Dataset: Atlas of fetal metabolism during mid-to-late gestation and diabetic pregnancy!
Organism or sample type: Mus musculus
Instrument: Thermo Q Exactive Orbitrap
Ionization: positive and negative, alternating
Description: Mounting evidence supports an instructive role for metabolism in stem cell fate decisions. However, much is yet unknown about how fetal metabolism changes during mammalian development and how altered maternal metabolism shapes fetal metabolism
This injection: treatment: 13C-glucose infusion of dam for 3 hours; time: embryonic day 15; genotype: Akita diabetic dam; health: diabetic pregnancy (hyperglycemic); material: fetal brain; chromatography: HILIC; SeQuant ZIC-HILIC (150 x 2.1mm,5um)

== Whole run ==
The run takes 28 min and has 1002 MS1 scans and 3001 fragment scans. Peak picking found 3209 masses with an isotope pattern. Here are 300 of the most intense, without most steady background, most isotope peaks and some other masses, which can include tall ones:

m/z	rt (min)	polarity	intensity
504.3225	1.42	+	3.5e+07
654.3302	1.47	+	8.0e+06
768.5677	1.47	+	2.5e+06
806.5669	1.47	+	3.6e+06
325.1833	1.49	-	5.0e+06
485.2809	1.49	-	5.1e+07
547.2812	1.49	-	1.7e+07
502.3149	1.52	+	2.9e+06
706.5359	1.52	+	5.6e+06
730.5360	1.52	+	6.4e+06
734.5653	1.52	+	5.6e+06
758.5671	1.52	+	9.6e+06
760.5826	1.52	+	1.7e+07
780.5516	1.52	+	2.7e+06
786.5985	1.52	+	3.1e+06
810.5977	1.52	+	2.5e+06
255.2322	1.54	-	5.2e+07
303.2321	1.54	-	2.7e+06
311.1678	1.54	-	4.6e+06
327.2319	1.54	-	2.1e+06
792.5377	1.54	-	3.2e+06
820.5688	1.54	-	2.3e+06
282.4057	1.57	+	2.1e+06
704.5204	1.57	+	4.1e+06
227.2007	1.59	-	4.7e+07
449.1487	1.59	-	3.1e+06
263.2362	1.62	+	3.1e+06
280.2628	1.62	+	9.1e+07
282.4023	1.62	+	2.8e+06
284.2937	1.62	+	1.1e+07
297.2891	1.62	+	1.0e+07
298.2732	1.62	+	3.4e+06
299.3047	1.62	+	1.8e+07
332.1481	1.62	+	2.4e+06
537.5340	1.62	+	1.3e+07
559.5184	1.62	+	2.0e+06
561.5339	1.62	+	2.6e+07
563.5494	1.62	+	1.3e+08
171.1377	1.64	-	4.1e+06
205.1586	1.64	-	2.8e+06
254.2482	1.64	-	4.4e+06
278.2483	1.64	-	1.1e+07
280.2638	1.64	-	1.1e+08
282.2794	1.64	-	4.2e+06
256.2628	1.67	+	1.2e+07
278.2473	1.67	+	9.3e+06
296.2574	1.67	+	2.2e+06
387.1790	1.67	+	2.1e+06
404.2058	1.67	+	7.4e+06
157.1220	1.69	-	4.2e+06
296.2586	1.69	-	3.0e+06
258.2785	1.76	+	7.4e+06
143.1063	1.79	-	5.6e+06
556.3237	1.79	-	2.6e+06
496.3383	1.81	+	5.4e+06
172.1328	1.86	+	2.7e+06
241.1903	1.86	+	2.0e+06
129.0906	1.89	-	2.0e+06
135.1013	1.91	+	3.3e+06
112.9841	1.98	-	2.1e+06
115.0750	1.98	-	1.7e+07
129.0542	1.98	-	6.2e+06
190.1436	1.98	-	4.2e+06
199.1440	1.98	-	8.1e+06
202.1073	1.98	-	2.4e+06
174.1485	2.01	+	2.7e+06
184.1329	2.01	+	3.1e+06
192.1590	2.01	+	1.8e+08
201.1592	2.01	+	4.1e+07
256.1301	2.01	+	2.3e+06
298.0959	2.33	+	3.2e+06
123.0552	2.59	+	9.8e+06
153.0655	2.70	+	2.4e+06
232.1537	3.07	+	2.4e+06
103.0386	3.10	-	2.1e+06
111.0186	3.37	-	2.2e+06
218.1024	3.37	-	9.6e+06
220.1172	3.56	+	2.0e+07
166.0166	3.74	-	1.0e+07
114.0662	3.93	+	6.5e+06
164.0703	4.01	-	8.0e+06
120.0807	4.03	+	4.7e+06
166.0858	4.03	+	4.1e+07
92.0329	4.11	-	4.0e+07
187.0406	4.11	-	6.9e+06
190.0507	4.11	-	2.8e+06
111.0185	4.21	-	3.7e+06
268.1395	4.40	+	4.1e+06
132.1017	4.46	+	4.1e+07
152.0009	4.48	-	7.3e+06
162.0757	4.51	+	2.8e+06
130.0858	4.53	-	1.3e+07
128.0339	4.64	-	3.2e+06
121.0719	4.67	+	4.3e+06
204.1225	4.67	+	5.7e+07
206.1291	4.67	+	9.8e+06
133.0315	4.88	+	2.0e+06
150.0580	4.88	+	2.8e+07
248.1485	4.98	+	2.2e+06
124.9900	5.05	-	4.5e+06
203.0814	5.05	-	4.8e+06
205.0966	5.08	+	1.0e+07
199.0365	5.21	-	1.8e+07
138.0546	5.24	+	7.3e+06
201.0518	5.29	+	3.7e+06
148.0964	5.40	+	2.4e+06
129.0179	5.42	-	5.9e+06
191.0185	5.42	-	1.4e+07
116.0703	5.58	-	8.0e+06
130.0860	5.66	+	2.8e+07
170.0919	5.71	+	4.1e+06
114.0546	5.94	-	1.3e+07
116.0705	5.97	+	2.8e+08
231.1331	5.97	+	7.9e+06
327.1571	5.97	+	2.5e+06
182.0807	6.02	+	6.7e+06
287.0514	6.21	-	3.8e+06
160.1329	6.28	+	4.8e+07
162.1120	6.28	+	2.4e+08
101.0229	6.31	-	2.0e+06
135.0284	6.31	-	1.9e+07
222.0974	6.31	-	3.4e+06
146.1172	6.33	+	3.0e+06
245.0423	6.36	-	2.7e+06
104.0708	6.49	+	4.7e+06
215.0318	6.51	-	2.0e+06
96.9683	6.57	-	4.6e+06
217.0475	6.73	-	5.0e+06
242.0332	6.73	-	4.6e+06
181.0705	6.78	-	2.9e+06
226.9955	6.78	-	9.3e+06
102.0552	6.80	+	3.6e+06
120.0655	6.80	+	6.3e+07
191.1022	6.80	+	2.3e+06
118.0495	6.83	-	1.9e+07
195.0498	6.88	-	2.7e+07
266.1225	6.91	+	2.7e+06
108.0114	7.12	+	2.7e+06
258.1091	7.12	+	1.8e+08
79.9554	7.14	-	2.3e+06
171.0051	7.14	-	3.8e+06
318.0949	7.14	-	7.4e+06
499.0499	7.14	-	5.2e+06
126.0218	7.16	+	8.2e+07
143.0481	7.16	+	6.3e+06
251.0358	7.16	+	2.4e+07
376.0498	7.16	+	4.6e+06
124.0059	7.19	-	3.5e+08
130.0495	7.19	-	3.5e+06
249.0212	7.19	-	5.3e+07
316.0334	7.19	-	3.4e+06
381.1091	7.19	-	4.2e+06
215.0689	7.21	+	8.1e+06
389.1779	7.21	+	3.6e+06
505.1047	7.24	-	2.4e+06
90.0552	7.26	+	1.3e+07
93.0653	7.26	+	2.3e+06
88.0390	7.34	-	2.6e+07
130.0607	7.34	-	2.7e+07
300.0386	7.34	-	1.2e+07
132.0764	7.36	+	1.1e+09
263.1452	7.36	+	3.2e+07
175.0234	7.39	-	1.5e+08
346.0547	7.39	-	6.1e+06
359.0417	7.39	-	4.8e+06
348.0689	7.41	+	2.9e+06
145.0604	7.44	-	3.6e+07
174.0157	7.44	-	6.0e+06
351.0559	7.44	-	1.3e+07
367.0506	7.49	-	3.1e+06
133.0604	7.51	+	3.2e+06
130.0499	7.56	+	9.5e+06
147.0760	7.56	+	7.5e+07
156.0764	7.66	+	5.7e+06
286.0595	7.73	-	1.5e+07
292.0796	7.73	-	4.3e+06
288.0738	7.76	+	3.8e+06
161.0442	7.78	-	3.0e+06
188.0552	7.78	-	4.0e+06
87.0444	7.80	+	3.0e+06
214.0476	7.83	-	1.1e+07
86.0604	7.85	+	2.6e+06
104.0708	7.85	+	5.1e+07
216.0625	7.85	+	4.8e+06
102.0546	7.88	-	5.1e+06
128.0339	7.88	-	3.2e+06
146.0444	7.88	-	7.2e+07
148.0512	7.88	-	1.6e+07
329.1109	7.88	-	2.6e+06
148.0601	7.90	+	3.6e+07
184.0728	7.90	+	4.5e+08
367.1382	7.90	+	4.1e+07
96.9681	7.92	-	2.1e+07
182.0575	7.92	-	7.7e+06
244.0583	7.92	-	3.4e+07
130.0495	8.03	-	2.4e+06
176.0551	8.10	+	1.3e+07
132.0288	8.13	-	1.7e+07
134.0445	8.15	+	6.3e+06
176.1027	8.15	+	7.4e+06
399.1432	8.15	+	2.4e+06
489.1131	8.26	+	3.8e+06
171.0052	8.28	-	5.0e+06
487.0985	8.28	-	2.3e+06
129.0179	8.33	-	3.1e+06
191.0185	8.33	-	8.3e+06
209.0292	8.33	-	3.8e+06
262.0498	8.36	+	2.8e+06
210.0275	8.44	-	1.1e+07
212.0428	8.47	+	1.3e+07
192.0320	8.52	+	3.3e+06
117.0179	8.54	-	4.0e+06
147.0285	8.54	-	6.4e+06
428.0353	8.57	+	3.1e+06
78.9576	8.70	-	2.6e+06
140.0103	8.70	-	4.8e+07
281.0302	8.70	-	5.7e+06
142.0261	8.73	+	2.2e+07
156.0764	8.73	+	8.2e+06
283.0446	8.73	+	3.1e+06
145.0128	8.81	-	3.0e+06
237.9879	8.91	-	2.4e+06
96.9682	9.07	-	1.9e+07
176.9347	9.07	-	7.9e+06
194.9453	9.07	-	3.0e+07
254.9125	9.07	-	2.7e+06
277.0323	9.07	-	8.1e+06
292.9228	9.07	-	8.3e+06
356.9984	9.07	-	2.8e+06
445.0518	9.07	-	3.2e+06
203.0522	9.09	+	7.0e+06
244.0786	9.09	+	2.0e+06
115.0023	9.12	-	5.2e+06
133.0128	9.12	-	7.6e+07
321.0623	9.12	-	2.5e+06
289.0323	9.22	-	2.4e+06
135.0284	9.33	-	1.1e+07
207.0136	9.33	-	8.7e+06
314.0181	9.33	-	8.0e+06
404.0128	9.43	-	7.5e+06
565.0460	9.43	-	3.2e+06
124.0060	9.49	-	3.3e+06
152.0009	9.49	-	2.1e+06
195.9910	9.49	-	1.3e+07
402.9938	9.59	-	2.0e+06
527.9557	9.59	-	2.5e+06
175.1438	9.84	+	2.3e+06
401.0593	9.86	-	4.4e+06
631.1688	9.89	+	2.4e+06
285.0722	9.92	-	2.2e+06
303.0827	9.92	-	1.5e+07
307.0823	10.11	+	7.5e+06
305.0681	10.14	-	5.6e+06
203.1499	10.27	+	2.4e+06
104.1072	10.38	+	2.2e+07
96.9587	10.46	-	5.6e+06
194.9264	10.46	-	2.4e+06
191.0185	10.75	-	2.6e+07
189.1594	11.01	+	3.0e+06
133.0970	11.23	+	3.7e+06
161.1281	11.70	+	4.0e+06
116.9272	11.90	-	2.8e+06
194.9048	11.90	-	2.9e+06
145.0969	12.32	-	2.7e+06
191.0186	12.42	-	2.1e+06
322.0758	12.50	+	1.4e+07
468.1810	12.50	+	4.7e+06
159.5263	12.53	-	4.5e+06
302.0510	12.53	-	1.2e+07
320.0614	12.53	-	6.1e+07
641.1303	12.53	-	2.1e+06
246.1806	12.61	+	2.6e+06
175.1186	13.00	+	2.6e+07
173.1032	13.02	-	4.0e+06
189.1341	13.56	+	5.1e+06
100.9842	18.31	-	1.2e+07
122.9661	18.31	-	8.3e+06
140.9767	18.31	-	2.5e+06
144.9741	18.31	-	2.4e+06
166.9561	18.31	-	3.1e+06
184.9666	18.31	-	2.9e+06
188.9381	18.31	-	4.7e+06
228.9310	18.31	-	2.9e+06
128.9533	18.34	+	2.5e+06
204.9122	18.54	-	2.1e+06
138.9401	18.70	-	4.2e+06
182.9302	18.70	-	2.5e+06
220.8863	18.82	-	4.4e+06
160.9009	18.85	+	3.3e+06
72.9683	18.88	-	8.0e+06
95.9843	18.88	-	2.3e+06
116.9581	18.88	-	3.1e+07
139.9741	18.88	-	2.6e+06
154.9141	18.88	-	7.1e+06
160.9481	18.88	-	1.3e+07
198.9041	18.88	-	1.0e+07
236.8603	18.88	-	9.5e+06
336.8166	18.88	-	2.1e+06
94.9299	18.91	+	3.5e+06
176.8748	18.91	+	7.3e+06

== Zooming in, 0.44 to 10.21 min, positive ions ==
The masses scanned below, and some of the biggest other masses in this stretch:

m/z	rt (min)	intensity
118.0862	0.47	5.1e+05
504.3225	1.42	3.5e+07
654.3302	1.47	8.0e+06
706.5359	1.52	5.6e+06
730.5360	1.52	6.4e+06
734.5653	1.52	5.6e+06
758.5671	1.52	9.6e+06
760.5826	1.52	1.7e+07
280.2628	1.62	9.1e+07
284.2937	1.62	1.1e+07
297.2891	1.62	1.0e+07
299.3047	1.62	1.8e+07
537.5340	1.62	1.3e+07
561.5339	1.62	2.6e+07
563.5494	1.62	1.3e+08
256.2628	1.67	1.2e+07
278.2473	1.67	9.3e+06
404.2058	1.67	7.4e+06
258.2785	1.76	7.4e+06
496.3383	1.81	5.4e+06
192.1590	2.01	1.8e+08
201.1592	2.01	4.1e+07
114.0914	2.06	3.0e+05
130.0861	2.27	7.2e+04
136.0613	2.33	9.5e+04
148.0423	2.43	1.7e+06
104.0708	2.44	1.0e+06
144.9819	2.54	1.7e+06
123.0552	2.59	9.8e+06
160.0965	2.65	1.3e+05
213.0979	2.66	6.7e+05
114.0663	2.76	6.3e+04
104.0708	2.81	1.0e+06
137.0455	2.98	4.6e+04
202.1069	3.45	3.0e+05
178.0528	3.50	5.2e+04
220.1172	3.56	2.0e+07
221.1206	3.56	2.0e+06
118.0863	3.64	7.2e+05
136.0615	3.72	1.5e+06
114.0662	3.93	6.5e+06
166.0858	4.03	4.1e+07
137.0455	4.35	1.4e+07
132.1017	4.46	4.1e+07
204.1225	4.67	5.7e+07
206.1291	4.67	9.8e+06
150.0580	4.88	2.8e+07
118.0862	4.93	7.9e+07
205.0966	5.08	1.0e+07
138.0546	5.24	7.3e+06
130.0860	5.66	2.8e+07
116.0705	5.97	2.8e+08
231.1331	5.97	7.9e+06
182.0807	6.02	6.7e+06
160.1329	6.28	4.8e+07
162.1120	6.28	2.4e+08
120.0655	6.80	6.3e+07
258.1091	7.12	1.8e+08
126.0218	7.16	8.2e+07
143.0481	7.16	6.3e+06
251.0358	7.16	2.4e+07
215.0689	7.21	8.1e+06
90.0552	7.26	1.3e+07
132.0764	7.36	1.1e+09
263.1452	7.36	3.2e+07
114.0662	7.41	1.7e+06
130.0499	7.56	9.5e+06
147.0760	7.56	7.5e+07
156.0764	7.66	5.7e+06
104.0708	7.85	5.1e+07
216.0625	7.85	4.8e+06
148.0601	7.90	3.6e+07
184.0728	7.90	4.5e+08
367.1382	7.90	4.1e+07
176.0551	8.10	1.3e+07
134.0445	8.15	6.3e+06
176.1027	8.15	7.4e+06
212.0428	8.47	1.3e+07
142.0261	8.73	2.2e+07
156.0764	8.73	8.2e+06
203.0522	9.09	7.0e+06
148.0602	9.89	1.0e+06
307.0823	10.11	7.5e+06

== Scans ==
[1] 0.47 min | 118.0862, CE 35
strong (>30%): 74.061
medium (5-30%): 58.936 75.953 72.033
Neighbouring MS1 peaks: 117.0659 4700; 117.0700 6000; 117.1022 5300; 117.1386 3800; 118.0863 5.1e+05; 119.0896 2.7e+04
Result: Best ion formula, uncertain: C5H12NO2+. Confidence 0.90.
Fragment ions:
74.061 = C3H8NO+ (C2H4O lost)

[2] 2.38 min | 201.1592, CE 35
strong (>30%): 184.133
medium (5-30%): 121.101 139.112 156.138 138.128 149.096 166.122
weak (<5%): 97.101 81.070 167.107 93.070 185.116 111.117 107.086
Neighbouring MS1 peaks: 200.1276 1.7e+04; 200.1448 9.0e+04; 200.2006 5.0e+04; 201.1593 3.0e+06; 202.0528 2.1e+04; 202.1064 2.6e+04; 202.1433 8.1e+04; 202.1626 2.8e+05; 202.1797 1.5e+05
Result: [M+H]+ of C10H20N2O2; best candidate, uncertain: decanediamide, NC(=O)CCCCCCCCC(N)=O. Confidence 0.63.
Fragment ions:
97.101 = C7H13+
121.101 = C9H13+
138.128 = C9H16N+ (CH5NO2 lost)
139.112 = C9H15O+ (CH6N2O lost)
156.138 = C9H18NO+ (CH3NO lost)
166.122 = C10H16NO+ (H2O + NH3 lost)
184.133 = C10H18NO2+ (NH3 lost)
Ranked candidates for C10H20N2O2 [M+H]+:
decanediamide, NC(=O)CCCCCCCCC(N)=O, p=63%
2-methylnonanediamide, CC(CCCCCCC(N)=O)C(N)=O, p=3%
none of these, p=34%

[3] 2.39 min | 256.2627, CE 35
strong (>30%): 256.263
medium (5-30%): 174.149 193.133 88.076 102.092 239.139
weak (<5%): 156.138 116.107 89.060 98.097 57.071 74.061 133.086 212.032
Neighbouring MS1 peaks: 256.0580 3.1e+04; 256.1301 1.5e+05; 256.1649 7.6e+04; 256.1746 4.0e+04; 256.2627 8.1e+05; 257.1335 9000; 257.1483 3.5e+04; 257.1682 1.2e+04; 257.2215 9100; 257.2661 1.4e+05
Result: [M+H]+ of C16H33NO; probably Palmitamide, CCCCCCCCCCCCCCCC(N)=O or a near isomer.

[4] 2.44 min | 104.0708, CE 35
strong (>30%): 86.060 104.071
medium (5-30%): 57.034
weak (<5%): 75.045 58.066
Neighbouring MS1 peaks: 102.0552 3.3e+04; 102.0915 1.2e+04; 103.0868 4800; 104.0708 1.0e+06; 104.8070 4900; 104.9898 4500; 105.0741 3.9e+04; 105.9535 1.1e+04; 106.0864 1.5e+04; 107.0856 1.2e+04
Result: [M+H]+ of C4H9NO2; a weak lead is 3-aminoisobutanoic acid, CC(CN)C(=O)O or something close to it. Confidence 0.70.
Fragment ions:
57.034 = C3H5O+ (CH5NO lost)
58.066 = C3H8N+ (CH2O2 lost)
75.045 = C3H7O2+ (CH3N lost)
86.060 = C4H8NO+ (H2O lost)
104.071 = C4H10NO2+ (precursor)
Ranked candidates for C4H9NO2 [M+H]+:
3-aminoisobutanoic acid, CC(CN)C(=O)O, p=40%
none of these, p=60%

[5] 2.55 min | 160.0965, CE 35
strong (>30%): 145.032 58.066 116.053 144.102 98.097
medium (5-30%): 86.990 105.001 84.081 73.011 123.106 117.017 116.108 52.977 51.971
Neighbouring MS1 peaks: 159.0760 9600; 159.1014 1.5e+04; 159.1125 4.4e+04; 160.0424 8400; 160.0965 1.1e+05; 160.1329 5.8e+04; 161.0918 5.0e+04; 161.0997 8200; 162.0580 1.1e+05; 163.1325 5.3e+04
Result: Ion formula C7H14NO3+; adduct and structure open. This scan alone may not settle the call. Much of the strong signal is not assigned to this ion.

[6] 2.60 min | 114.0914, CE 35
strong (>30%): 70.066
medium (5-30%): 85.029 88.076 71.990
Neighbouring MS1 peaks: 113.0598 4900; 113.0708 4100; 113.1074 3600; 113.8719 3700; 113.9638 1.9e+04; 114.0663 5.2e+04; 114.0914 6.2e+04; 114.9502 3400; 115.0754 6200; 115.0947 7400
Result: Best ion formula, uncertain: C6H12NO+. Confidence 0.55. The spectrum may be mixed.
Fragment ions:
70.066 = C4H8N+ (C2H4O lost)
88.076 = C4H10NO+ (C2H2 lost)
Ranked candidates for C6H11NO [M+H]+:
2,4,5-trimethyl-2,5-dihydro-1,3-oxazole, CC1=NC(C)OC1C, p=26%
none of these, p=74%

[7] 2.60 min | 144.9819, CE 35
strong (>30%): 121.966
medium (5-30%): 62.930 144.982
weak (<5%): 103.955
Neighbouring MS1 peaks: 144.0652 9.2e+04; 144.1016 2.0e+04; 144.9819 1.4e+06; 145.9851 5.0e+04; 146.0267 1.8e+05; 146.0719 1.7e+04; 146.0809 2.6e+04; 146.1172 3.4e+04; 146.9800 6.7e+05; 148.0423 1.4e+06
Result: Likely inorganic or metal-containing ion. This scan alone may not settle the call. Confidence 0.78.

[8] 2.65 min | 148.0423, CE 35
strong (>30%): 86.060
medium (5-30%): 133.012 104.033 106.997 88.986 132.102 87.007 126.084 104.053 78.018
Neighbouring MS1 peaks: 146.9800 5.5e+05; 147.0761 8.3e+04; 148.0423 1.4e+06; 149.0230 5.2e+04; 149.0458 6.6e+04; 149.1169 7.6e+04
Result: Ion formula C5H10NO2S+; adduct and structure open. This scan alone may not settle the call. Much of the strong signal is not assigned to this ion.

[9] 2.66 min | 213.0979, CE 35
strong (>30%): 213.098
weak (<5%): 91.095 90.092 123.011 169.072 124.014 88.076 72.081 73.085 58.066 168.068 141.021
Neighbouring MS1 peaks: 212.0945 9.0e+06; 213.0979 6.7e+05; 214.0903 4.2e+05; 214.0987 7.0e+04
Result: Ion formula C7H18NO4S+; adduct and structure open. The selected precursor is its M+1 isotope peak. Confidence 0.98.

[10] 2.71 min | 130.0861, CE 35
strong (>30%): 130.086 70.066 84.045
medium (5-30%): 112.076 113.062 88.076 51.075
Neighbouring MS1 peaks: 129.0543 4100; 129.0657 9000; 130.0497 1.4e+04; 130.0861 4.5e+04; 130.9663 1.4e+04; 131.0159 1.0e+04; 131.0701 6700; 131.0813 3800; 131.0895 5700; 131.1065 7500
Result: Likely formula C6H11NO2 ([M+H]+, ion C6H12NO2+). Confidence 0.82.
Fragment ions:
70.066 = C4H8N+ (C2H4O2 lost)
84.045 = C4H6NO+ (C2H6O lost)
88.076 = C4H10NO+ (C2H2O lost)
112.076 = C6H10NO+ (H2O lost)
130.086 = C6H12NO2+ (precursor)

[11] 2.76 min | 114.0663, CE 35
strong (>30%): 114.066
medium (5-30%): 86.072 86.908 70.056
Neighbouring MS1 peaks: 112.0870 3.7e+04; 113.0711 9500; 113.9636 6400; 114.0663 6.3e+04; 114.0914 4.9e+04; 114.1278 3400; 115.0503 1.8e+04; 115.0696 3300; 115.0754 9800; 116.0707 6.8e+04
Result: Ion formula C4H8N3O+; adduct and structure open. This scan alone may not settle the call. The spectrum may be mixed.

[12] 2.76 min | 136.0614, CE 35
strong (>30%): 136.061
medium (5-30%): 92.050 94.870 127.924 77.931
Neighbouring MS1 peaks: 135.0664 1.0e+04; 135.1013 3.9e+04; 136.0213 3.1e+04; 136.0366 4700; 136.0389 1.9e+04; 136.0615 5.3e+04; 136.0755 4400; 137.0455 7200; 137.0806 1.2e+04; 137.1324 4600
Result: Best ion formula, uncertain: C5H6N5+. The spectrum may be mixed.

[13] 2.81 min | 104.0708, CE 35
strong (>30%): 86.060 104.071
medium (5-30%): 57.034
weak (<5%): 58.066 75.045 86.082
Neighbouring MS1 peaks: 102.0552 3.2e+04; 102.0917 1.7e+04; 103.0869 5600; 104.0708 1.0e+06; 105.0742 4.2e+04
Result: [M+H]+ of C4H9NO2; a weak lead is 3-aminoisobutanoic acid, CC(CN)C(=O)O or something close to it. Confidence 0.70.
Fragment ions:
57.034 = C3H5O+ (CH5NO lost)
86.060 = C4H8NO+ (H2O lost)
104.071 = C4H10NO2+ (precursor)
Ranked candidates for C4H9NO2 [M+H]+:
3-aminoisobutanoic acid, CC(CN)C(=O)O, p=40%
none of these, p=60%

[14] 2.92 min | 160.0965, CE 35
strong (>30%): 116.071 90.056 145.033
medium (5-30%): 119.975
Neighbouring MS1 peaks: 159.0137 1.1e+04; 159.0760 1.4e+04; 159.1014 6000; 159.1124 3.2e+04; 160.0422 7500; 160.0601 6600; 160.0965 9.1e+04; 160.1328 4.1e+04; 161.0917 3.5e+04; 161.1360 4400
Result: Likely formula C7H13NO3 ([M+H]+, ion C7H14NO3+). Confidence 0.75.
Fragment ions:
90.056 = C3H8NO2+ (C4H6O lost)
116.071 = C5H10NO2+ (C2H4O lost)

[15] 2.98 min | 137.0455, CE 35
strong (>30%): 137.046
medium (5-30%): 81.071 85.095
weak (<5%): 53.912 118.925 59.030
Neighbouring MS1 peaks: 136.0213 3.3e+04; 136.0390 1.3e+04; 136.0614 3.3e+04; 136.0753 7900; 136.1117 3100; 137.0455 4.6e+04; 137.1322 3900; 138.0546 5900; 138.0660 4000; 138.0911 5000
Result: Best ion formula, uncertain: C5H5N4O+.

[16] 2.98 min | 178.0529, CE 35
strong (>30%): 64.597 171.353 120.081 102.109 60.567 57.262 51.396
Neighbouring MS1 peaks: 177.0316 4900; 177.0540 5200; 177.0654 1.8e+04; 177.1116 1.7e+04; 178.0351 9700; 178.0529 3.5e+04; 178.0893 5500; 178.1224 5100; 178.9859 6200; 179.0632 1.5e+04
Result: Best ion formula, uncertain: C6H12NO3S+. This scan alone may not settle the call. Much of the strong signal is not assigned to this ion.

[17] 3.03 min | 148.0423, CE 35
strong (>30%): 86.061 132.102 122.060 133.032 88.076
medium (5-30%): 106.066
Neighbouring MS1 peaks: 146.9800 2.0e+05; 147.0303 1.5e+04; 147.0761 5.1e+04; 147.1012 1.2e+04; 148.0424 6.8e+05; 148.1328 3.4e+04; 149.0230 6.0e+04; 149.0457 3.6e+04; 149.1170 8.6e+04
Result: Ion formula C5H10NO2S+; adduct and structure open. This scan alone may not settle the call. Much of the strong signal is not assigned to this ion.

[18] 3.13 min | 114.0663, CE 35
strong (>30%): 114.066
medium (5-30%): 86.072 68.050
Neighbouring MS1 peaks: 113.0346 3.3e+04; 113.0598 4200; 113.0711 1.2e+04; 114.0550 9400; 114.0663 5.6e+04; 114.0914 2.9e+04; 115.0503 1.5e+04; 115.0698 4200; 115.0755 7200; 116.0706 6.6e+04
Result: Ion formula C4H8N3O+; adduct and structure open. This scan alone may not settle the call. Confidence 0.90.
Fragment ions:
86.072 = C3H8N3+ (CO lost)
114.066 = C4H8N3O+ (precursor)
Ranked candidates:
Creatine, CN(CC(=O)O)C(=N)N as [M+H-H2O]+, p=26%
Creatinine, CN1CC(=O)NC1=N as [M+H]+, p=4%
none of these, p=70%

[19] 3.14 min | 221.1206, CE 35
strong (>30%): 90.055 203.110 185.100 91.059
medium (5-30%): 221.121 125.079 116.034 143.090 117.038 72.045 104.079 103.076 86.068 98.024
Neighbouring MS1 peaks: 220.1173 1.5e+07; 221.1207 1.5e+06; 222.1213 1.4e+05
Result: Ion formula C9H18NO5+; adduct and structure open. The selected precursor is its M+1 isotope peak.

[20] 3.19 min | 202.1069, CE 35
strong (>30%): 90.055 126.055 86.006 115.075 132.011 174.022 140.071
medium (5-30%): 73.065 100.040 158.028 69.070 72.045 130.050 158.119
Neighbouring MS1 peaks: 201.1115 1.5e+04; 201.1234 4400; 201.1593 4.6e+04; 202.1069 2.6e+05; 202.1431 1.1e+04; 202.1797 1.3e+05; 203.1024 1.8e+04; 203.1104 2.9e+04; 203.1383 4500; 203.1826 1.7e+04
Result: Best ion formula, uncertain: C9H16NO4+. Confidence 0.82.
Fragment ions:
69.070 = C5H9+
72.045 = C3H6NO+
73.065 = C4H9O+
90.055 = C3H8NO2+
100.040 = C4H6NO2+
115.075 = C6H11O2+ (C3H5NO2 lost)
126.055 = C6H8NO2+ (C3H8O2 lost)
130.050 = C5H8NO3+ (C4H8O lost)
140.071 = C7H10NO2+ (C2H6O2 lost)

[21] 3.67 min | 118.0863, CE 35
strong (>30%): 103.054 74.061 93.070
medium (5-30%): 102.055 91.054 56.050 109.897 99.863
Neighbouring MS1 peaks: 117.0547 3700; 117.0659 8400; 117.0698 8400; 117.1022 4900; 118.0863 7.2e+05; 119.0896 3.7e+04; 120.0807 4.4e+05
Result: Ion formula C5H12NO2+; adduct and structure open. Much of the strong signal is not assigned to this ion.

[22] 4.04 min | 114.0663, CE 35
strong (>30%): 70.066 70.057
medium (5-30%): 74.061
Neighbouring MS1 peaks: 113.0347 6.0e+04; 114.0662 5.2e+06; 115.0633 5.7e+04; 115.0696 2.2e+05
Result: Ion formula C4H8N3O+; adduct and structure open. This scan alone may not settle the call.

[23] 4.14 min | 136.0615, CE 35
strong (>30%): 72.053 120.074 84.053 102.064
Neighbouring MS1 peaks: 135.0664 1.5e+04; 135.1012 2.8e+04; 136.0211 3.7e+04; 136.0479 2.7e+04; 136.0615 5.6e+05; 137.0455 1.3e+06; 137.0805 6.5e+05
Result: Best ion formula, uncertain: C5H6N5+. This scan alone may not settle the call. Much of the strong signal is not assigned to this ion.

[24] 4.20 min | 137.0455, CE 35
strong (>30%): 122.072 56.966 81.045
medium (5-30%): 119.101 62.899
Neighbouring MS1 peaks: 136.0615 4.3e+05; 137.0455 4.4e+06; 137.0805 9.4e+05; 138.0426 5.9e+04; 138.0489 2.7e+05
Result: Best ion formula, uncertain: C5H5N4O+. Much of the strong signal is not assigned to this ion.

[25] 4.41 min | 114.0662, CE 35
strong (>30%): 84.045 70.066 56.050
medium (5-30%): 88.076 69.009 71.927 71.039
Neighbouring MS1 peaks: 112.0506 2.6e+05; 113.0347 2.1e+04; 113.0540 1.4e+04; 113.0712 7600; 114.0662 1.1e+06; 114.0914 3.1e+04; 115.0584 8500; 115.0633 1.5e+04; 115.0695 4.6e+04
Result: Best ion formula, uncertain: C4H8N3O+. This scan alone may not settle the call.

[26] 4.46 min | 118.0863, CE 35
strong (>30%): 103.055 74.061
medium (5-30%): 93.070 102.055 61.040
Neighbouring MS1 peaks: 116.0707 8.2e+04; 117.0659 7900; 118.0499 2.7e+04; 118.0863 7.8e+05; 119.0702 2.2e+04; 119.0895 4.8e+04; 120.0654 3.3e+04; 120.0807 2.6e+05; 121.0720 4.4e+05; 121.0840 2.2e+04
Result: Ion formula C5H12NO2+; adduct and structure open. Much of the strong signal is not assigned to this ion.

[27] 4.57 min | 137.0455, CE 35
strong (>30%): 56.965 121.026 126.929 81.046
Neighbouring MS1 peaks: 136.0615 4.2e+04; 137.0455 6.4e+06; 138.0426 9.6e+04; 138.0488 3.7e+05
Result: Best ion formula, uncertain: C5H5N4O+. Much of the strong signal is not assigned to this ion.

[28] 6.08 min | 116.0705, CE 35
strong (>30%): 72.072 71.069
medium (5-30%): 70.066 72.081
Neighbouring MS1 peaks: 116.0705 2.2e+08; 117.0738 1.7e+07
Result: Best ion formula, uncertain: C5H10NO2+. Much of the strong signal is not assigned to this ion.

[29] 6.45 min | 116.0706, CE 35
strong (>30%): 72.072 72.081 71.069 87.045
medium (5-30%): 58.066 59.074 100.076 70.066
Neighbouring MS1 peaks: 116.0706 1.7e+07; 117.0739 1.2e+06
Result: Likely formula C5H9NO2 ([M+H]+, ion C5H10NO2+). Confidence 0.96.
Fragment ions:
58.066 = C3H8N+ (C2H2O2 lost)
70.066 = C4H8N+ (CH2O2 lost)
72.081 = C4H10N+ (CO2 lost)
87.045 = C4H7O2+ (CH3N lost)
Ranked candidates for C5H9NO2 [M+H]+:
Proline, O=C(O)C1CCCN1, p=39%
none of these, p=61%

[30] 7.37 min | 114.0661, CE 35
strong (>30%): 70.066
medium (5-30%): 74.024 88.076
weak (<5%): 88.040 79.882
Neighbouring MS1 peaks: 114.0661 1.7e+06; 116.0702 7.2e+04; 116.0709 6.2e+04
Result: Likely formula C4H7N3O ([M+H]+, ion C4H8N3O+).

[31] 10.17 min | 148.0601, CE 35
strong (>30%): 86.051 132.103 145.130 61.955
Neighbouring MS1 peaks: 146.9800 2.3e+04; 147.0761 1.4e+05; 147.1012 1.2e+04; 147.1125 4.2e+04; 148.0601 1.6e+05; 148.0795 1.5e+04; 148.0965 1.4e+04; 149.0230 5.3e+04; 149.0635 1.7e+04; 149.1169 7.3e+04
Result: Best ion formula, uncertain: C5H10NO4+. Much of the strong signal is not assigned to this ion.

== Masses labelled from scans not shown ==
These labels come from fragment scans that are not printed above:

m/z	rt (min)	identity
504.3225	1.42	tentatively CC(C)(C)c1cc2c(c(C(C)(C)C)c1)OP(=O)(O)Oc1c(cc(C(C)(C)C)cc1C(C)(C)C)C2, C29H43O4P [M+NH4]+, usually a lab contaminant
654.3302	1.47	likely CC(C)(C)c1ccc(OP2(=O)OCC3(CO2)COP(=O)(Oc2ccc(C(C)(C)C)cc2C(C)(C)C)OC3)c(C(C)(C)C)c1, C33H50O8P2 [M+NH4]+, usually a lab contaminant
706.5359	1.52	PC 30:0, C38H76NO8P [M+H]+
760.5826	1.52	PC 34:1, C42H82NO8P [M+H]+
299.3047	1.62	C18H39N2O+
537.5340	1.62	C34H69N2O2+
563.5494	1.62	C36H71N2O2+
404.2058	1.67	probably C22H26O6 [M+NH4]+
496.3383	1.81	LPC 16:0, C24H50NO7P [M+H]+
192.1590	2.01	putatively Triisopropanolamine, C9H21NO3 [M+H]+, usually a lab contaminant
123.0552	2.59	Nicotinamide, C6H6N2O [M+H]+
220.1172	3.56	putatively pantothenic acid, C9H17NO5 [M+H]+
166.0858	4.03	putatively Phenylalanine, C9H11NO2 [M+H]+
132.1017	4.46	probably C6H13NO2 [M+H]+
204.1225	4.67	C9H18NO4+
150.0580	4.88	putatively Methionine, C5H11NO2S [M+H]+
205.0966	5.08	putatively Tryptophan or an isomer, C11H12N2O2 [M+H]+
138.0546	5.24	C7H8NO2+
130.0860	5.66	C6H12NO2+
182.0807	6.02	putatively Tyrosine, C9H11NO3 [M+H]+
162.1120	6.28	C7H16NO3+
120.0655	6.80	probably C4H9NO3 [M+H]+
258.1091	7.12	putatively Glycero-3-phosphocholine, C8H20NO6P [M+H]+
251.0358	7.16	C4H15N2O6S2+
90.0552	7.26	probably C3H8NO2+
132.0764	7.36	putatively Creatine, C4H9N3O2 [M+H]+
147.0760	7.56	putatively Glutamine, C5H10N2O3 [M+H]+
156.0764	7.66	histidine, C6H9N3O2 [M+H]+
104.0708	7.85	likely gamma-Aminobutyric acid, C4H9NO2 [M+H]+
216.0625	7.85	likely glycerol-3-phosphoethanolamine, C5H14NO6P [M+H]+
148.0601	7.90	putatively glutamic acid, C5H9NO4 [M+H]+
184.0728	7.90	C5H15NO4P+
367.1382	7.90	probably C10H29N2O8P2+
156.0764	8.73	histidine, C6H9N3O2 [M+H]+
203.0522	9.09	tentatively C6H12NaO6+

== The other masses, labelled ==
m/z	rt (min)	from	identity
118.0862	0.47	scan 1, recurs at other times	tentatively C5H12NO2+ (perhaps background, or a peak's tail)
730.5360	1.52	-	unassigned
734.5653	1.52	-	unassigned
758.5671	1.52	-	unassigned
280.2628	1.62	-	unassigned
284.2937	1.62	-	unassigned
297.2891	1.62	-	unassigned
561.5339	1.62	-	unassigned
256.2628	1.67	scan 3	likely Palmitamide or an isomer, C16H33NO [M+H]+, usually a lab contaminant
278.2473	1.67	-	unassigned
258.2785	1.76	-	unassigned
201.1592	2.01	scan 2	tentatively decanediamide, C10H20N2O2 [M+H]+
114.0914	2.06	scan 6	tentatively C6H12NO+ (the spectrum may be mixed)
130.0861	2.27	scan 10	probably C6H11NO2 [M+H]+
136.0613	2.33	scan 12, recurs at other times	tentatively C5H6N5+ (the spectrum may be mixed) (perhaps background, or a peak's tail)
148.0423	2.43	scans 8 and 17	probably C5H10NO2S+ (the spectrum may be mixed)
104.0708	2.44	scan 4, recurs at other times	tentatively 3-aminoisobutanoic acid or an isomer, C4H9NO2 [M+H]+ (perhaps background, or a peak's tail)
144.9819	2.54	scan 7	probably an inorganic or metal-containing ion
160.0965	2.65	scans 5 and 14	probably C7H13NO3 [M+H]+
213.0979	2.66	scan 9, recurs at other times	perhaps an isotope peak of C7H18NO4S+ (perhaps background, or a peak's tail)
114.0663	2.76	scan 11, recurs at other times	probably C4H8N3O+ (the spectrum may be mixed) (perhaps background, or a peak's tail)
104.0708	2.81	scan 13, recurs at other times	tentatively 3-aminoisobutanoic acid or an isomer, C4H9NO2 [M+H]+ (perhaps background, or a peak's tail)
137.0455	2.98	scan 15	tentatively C5H5N4O+
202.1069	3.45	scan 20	tentatively C9H16NO4+
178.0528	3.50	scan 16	tentatively C6H12NO3S+ (the spectrum may be mixed)
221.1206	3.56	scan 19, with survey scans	probably an isotope peak of 220.1172
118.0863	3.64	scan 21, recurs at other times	probably C5H12NO2+ (the spectrum may be mixed) (perhaps background, or a peak's tail)
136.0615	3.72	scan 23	tentatively C5H6N5+ (the spectrum may be mixed)
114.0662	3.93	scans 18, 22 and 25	probably C4H8N3O+
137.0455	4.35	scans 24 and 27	tentatively C5H5N4O+ (the spectrum may be mixed)
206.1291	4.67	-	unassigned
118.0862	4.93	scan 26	probably C5H12NO2+ (the spectrum may be mixed)
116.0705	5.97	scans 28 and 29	probably C5H9NO2 [M+H]+
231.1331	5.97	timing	probably [2M+H]+ of the molecule that gives 116.0705 (C5H9NO2)
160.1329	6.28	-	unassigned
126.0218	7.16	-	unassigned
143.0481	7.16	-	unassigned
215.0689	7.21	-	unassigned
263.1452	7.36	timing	probably [2M+H]+ of the molecule that gives 132.0764 (putatively Creatine)
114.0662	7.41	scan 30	probably C4H7N3O [M+H]+
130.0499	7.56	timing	probably [M+H-NH3]+ of the molecule that gives 147.0760 (putatively Glutamine)
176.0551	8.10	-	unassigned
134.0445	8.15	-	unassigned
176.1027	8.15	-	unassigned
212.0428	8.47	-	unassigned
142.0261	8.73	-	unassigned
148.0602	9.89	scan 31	tentatively C5H10NO4+ (the spectrum may be mixed)
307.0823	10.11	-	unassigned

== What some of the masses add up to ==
- At 5.97 min, 2 masses probably come from one molecule, C5H9NO2: 116.0705 [M+H]+ and 231.1331 [2M+H]+.
- At 7.36 min, 2 masses probably come from one molecule, putatively Creatine (C4H9N3O2): 132.0764 [M+H]+ and 263.1452 [2M+H]+.
- At 7.56 min, 2 masses probably come from one molecule, putatively Glutamine (C5H10N2O3): 147.0760 [M+H]+ and 130.0499 [M+H-NH3]+.